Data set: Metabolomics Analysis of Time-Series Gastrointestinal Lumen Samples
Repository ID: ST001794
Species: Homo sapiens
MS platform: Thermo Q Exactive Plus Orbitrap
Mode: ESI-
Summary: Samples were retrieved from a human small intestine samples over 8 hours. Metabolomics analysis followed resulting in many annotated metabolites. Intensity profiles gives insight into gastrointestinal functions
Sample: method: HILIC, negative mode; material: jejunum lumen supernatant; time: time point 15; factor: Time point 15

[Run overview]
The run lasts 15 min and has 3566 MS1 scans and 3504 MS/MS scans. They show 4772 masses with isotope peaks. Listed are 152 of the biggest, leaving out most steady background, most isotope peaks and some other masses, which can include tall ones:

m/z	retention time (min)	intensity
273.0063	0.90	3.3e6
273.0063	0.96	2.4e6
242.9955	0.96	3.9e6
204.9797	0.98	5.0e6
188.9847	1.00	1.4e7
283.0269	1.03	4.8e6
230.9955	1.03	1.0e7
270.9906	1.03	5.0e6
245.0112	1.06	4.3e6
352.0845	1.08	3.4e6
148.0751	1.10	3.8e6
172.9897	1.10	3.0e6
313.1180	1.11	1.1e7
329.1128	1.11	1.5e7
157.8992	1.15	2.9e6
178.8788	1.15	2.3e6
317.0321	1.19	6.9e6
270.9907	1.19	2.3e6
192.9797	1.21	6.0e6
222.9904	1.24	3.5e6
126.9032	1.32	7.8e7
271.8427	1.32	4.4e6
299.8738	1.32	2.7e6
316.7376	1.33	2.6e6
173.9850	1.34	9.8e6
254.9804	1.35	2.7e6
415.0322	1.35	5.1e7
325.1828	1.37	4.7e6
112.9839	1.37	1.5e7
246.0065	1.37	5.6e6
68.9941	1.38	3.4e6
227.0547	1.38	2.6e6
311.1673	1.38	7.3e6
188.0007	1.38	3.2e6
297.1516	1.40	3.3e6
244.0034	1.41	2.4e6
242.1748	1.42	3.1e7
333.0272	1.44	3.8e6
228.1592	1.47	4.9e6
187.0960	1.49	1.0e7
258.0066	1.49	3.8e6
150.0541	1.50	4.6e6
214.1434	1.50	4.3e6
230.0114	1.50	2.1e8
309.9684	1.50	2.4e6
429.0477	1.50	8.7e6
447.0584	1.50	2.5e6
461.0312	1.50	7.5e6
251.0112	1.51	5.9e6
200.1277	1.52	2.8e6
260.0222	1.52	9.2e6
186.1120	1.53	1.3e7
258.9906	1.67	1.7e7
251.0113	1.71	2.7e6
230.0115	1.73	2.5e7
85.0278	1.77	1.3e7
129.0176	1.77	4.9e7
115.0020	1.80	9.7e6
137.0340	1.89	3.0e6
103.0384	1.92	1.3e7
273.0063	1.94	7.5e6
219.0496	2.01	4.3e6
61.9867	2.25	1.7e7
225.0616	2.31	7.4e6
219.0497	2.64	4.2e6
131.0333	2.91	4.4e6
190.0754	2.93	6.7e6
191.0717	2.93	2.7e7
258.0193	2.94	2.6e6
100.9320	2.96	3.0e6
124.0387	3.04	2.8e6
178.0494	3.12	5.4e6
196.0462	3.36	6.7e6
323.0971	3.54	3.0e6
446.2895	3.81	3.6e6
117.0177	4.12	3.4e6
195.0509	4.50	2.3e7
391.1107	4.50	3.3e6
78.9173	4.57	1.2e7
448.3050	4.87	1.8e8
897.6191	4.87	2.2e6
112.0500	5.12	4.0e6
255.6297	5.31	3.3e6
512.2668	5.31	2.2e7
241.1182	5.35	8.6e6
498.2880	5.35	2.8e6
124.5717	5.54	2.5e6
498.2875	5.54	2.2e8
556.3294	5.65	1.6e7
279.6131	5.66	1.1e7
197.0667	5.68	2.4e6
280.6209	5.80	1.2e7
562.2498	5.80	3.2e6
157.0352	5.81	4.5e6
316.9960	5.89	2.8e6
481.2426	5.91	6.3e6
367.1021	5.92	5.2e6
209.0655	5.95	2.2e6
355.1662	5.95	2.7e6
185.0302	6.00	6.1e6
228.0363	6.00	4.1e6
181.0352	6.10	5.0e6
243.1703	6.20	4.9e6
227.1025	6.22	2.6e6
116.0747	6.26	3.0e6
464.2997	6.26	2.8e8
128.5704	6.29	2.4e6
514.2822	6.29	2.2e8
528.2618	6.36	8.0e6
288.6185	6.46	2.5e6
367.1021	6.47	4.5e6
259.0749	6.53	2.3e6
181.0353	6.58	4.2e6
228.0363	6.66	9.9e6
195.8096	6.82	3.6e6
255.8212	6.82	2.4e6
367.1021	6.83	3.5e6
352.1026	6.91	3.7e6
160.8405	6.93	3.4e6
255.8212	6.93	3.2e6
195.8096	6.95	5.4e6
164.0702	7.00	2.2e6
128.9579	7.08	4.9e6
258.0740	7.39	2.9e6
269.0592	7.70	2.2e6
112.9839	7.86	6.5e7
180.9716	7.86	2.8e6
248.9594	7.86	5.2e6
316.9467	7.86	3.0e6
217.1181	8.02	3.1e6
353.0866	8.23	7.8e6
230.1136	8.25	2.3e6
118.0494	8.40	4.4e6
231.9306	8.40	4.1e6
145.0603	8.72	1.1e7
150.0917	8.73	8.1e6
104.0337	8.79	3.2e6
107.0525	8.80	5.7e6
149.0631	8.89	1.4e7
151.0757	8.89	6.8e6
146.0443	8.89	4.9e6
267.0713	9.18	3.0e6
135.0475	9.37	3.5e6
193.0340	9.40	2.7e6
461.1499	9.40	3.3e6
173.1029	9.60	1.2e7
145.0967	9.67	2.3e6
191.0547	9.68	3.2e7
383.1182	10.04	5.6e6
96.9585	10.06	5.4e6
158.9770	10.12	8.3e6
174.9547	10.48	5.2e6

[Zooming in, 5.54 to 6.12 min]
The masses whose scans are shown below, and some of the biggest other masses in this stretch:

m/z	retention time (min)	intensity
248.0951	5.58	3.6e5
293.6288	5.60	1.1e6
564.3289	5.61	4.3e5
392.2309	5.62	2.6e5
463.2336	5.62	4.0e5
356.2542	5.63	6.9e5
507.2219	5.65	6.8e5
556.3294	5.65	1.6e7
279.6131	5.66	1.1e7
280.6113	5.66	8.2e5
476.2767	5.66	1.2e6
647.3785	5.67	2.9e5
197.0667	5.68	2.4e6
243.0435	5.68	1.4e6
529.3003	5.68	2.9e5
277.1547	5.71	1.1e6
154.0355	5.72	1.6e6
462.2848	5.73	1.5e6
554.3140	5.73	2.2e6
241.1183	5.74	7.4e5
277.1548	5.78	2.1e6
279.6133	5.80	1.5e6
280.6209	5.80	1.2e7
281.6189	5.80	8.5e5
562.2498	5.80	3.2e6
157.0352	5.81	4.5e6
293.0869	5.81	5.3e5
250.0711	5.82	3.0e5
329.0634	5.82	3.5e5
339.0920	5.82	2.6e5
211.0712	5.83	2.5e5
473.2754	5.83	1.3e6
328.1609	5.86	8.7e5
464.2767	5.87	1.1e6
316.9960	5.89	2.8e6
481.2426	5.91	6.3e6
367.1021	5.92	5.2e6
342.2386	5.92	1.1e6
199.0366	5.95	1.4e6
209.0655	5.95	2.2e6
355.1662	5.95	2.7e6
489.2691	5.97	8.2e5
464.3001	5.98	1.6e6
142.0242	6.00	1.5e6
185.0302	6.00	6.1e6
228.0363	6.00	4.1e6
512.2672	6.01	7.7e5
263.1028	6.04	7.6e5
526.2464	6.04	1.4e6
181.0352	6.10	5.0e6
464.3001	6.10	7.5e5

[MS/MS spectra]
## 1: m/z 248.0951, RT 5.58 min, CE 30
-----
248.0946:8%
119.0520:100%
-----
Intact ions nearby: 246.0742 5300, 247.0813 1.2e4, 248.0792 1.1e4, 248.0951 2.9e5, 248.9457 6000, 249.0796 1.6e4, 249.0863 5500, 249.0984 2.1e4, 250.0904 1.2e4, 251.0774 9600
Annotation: C10H18NO4S-; most likely C10H19NO4S as [M-H]-. No structure assigned. (p = 0.78).
Fragment ions: 119.0520 C5H11OS- | 248.0946 C10H18NO4S- precursor

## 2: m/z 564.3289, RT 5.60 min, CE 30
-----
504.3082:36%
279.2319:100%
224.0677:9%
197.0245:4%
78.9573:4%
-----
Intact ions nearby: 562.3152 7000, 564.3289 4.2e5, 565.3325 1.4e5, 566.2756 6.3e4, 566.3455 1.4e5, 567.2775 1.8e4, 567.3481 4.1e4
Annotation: lysophosphatidylcholine; LPC 18:2; C26H50NO7P; [M+HCOO]-.
Fragment ions: 224.0677 C7H15NO5P-

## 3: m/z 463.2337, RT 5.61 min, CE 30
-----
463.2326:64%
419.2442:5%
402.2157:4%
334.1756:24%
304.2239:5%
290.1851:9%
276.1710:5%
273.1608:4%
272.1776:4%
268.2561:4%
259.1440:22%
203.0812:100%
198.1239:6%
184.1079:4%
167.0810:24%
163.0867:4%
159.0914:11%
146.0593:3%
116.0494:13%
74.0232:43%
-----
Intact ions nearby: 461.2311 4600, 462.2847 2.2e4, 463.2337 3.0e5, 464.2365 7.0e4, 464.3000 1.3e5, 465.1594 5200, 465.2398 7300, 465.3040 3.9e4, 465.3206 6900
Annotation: The ion is C26H31N4O4-. (p = 0.99).
Fragment ions: 74.0232 C2H4NO2- | 116.0494 C8H6N- | 159.0914 C10H11N2- | 167.0810 C8H11N2O2- | 184.1079 C8H14N3O2- | 203.0812 C11H11N2O2- | 273.1608 C21H21- | 290.1851 C16H24N3O2- | 334.1756 C20H22N4O-• | 402.2157 C25H28N3O2- | 463.2326 C26H31N4O4- precursor

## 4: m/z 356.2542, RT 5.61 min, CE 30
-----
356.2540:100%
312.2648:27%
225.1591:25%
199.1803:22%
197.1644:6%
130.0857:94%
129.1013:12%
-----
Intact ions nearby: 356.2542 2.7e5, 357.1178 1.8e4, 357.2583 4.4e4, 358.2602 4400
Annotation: The ion is C18H34N3O4-. (p = 1.00).
Fragment ions: 129.1013 C6H13N2O- | 130.0857 C6H12NO2- | 197.1644 C11H21N2O- | 199.1803 C11H23N2O- | 225.1591 C12H21N2O2- | 356.2540 C18H34N3O4- precursor

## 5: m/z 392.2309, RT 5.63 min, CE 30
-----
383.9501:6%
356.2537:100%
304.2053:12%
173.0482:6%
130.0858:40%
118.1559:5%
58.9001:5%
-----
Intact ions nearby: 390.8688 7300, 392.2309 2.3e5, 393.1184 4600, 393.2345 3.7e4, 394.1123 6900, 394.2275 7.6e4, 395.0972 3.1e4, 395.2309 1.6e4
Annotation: C18H35ClN3O4-; most likely C18H35N3O4 as [M+Cl]-. No structure assigned. This ion alone may not settle the call. (p = 0.92).
Fragment ions: 130.0858 C6H12NO2- | 356.2537 C18H34N3O4-

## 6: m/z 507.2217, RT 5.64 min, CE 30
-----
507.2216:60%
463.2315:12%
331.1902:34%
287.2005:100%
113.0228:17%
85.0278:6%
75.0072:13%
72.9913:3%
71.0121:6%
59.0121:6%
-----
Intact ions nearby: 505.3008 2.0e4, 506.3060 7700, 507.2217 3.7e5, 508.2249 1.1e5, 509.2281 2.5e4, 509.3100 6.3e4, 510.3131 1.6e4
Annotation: Small ions: 113.0228 C5H5O3-, 85.0278 C4H5O2-, 75.0072 C2H3O3-. Possible markers: 113.0228 (hexuronic acid or hexose fragment).

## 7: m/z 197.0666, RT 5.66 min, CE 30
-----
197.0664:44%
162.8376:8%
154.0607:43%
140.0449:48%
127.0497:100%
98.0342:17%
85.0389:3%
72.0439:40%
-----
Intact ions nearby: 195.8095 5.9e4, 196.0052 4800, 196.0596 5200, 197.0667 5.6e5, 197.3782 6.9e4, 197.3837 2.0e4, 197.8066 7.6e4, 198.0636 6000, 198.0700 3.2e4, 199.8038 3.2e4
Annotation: C7H10N4O3, seen as [M-H]-. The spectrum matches 5-Acetylamino-6-amino-3-methyluracil, CC(=O)Nc1c(N)[nH]c(=O)n(C)c1=O (MSI level 2).
Fragment ions: 72.0439 C3H6NO- | 85.0389 C3H5N2O- | 98.0342 C3H4N3O- | 127.0497 C5H7N2O2- | 140.0449 C5H6N3O2- | 154.0607 C6H8N3O2- | 197.0664 C7H9N4O3- precursor

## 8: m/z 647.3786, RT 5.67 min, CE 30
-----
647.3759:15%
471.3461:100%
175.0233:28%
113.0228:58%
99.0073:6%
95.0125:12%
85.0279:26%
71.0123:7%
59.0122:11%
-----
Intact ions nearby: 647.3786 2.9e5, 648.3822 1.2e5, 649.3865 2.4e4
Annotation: The ion is C36H55O10-. (p = 1.00).
Fragment ions: 71.0123 C3H3O2- | 85.0279 C4H5O2- | 95.0125 C5H3O2- | 99.0073 C4H3O3- | 113.0228 C5H5O3- | 175.0233 C6H7O6- | 647.3759 C36H55O10- precursor

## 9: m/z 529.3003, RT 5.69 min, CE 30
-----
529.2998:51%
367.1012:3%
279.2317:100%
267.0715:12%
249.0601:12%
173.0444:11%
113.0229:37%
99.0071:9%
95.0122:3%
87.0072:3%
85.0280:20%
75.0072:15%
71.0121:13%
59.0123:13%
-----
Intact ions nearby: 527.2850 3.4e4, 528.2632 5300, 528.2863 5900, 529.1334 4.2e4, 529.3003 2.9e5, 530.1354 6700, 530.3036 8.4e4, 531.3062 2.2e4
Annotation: Small ions: 113.0229 C5H5O3-, 99.0071 C4H3O3-, 85.0280 C4H5O2-, 75.0072 C2H3O3-. Possible markers: 113.0229 (hexuronic acid or hexose fragment).

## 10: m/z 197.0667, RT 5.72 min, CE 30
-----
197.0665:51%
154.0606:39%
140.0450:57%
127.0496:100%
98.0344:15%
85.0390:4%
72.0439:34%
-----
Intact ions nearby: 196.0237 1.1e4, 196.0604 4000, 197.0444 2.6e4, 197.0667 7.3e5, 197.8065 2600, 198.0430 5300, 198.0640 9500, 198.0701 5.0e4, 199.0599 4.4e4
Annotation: 5-Acetylamino-6-amino-3-methyluracil, C7H10N4O3, [M-H]-, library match (level 2). SMILES CC(=O)Nc1c(N)[nH]c(=O)n(C)c1=O.
Fragment ions: 72.0439 C3H6NO- | 85.0390 C3H5N2O- | 98.0344 C3H4N3O- | 127.0496 C5H7N2O2- | 140.0450 C5H6N3O2- | 154.0606 C6H8N3O2- | 197.0665 C7H9N4O3- precursor

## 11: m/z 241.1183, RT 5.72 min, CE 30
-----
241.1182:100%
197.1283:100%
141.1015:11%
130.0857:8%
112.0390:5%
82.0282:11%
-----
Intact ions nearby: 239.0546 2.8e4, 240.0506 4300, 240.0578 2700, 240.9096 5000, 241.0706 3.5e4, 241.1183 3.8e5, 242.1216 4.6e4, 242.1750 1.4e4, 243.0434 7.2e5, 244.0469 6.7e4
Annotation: The ion is C11H17N2O4-. (p = 1.00).
Fragment ions: 82.0282 C4H4NO- | 112.0390 C5H6NO2- | 130.0857 C6H12NO2- | 141.1015 C7H13N2O- | 197.1283 C10H17N2O2- | 241.1182 C11H17N2O4- precursor

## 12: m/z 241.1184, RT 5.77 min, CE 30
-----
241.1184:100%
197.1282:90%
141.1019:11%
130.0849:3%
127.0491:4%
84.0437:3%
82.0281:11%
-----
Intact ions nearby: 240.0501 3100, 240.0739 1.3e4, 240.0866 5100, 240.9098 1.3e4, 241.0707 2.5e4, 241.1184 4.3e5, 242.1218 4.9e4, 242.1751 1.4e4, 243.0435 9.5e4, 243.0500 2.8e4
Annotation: The ion is C11H17N2O4-. (p = 1.00).
Fragment ions: 82.0281 C4H4NO- | 127.0491 C5H7N2O2- | 141.1019 C7H13N2O- | 197.1282 C10H17N2O2- | 241.1184 C11H17N2O4- precursor

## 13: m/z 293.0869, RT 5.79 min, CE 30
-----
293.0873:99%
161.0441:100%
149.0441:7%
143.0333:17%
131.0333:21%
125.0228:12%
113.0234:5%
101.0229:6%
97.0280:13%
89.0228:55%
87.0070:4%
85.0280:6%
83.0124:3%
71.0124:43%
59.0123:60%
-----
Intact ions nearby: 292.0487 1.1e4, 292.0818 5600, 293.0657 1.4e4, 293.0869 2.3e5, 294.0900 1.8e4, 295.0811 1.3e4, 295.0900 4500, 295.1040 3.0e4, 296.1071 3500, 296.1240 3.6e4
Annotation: Precursor loses C5H8O4 to 161.0441, C6H10O5 to 131.0333. Small ions: 113.0234 C5H5O3-, 101.0229 C4H5O3-, 89.0228 C3H5O3-, 85.0280 C4H5O2-, 71.0124 C3H3O2-. Possible markers: 89.0228 (lactate).

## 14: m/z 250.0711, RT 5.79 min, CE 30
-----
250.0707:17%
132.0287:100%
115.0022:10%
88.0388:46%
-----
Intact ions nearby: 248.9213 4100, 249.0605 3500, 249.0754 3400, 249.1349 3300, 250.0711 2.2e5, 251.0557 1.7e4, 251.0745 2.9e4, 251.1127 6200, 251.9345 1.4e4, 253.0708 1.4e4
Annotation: Likely Phenylacetylaspartic acid, O=C(O)CC(NC(=O)Cc1ccccc1)C(=O)O (C12H13NO5, [M-H]-). (p = 0.85).
Fragment ions: 88.0388 C3H6NO2- | 115.0022 C4H3O4- | 132.0287 C4H6NO4- | 250.0707 C12H12NO5- precursor
Ranked candidates for C12H13NO5 [M-H]-: Phenylacetylaspartic acid, O=C(O)CC(NC(=O)Cc1ccccc1)C(=O)O: 85% | none of these: 15%

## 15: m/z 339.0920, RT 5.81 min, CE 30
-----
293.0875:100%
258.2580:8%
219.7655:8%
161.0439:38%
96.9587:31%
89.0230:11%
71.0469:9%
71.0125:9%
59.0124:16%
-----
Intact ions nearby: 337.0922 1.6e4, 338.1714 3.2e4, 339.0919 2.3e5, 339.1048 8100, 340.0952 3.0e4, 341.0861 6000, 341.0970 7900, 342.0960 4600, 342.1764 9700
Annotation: Best ion formula, uncertain: C12H19O11-.

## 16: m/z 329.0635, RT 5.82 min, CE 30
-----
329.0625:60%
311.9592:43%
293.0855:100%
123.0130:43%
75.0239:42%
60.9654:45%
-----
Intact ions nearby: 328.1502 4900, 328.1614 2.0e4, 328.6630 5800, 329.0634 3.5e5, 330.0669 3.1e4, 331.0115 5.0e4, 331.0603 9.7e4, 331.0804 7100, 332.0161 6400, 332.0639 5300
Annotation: C11H18ClO9-; most likely C11H18O9 as [M+Cl]-. No structure assigned. This ion alone may not settle the call. (p = 0.89).
Fragment ions: 293.0855 C11H17O9- | 329.0625 C11H18ClO9- precursor

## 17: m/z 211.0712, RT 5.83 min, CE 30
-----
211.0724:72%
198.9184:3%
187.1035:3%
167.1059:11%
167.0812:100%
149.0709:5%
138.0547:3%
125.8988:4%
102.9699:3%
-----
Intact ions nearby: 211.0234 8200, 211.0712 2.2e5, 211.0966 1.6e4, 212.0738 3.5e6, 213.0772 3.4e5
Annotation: Precursor loses CO2 to 167.0812.

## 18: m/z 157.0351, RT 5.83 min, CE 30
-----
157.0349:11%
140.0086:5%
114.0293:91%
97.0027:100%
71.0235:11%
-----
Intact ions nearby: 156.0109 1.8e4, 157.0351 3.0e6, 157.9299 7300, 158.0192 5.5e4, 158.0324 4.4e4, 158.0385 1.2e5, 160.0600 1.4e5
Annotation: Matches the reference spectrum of Allantoin. Formula C4H6N4O3, ion [M-H]-, structure NC(=O)NC1NC(=O)NC1=O. Alternative with the same formula: allantonin (NC(=O)Nc1[nH]c(=O)[nH]c1O).
Fragment ions: 71.0235 C2H3N2O- | 97.0027 C3HN2O2- | 114.0293 C3H4N3O2- | 140.0086 C4H2N3O3- | 157.0349 C4H5N4O3- precursor

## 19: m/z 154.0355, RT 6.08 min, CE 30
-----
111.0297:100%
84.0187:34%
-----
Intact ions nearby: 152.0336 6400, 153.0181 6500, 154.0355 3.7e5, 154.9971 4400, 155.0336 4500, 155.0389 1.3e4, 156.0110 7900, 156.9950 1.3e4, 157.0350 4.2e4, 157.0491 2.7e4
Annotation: C4H4N5O2-; most likely C4H5N5O2 as [M-H]-. No structure assigned. A better scan would help confirm this. (p = 0.83)

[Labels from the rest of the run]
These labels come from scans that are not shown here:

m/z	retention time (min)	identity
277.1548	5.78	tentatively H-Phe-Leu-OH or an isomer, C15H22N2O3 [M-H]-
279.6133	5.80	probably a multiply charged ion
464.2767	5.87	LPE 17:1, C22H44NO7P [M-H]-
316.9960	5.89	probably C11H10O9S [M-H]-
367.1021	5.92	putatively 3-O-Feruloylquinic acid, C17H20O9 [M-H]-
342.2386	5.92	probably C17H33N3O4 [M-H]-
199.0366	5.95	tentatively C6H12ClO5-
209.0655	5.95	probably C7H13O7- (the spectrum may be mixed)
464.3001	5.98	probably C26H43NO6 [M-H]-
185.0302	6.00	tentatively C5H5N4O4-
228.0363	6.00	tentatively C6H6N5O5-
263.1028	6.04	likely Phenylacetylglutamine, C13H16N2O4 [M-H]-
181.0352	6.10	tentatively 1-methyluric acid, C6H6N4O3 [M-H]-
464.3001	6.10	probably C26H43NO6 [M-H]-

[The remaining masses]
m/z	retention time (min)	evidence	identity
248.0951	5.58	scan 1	probably C10H19NO4S [M-H]-
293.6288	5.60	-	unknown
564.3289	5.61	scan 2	LPC 18:2, C26H50NO7P [M+HCOO]-
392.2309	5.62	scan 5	probably C18H35N3O4 [M+Cl]-
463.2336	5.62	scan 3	C26H31N4O4-
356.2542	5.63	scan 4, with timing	probably [M-H]- of the molecule that gives 392.2309 (C18H35N3O4)
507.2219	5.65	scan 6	unknown
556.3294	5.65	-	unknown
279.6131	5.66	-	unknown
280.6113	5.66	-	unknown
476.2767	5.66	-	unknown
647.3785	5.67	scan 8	C36H55O10-
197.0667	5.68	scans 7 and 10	putatively 5-Acetylamino-6-amino-3-methyluracil, C7H10N4O3 [M-H]-
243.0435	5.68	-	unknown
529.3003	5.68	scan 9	unknown
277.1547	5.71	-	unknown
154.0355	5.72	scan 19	probably C4H5N5O2 [M-H]-
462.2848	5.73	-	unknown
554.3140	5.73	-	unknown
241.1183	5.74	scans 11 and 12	C11H17N2O4-
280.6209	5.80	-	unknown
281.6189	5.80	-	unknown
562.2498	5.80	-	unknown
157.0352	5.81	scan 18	putatively Allantoin or an isomer, C4H6N4O3 [M-H]-
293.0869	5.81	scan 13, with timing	probably [M-H]- of the molecule that gives 329.0634 (C11H18O9)
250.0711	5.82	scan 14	likely Phenylacetylaspartic acid, C12H13NO5 [M-H]-
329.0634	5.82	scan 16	probably C11H18O9 [M+Cl]-
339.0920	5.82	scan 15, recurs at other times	tentatively C12H19O11- (perhaps background, or a peak's tail)
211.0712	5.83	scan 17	unknown
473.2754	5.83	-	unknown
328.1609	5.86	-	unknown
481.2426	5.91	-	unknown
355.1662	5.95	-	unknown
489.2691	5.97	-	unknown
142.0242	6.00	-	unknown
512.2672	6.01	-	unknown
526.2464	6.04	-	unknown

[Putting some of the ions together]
- At 5.62 min, 2 masses probably come from one molecule, C18H35N3O4: 392.2309 [M+Cl]- and 356.2542 [M-H]-.
- At 5.82 min, 2 masses probably come from one molecule, C11H18O9: 329.0634 [M+Cl]- and 293.0869 [M-H]-.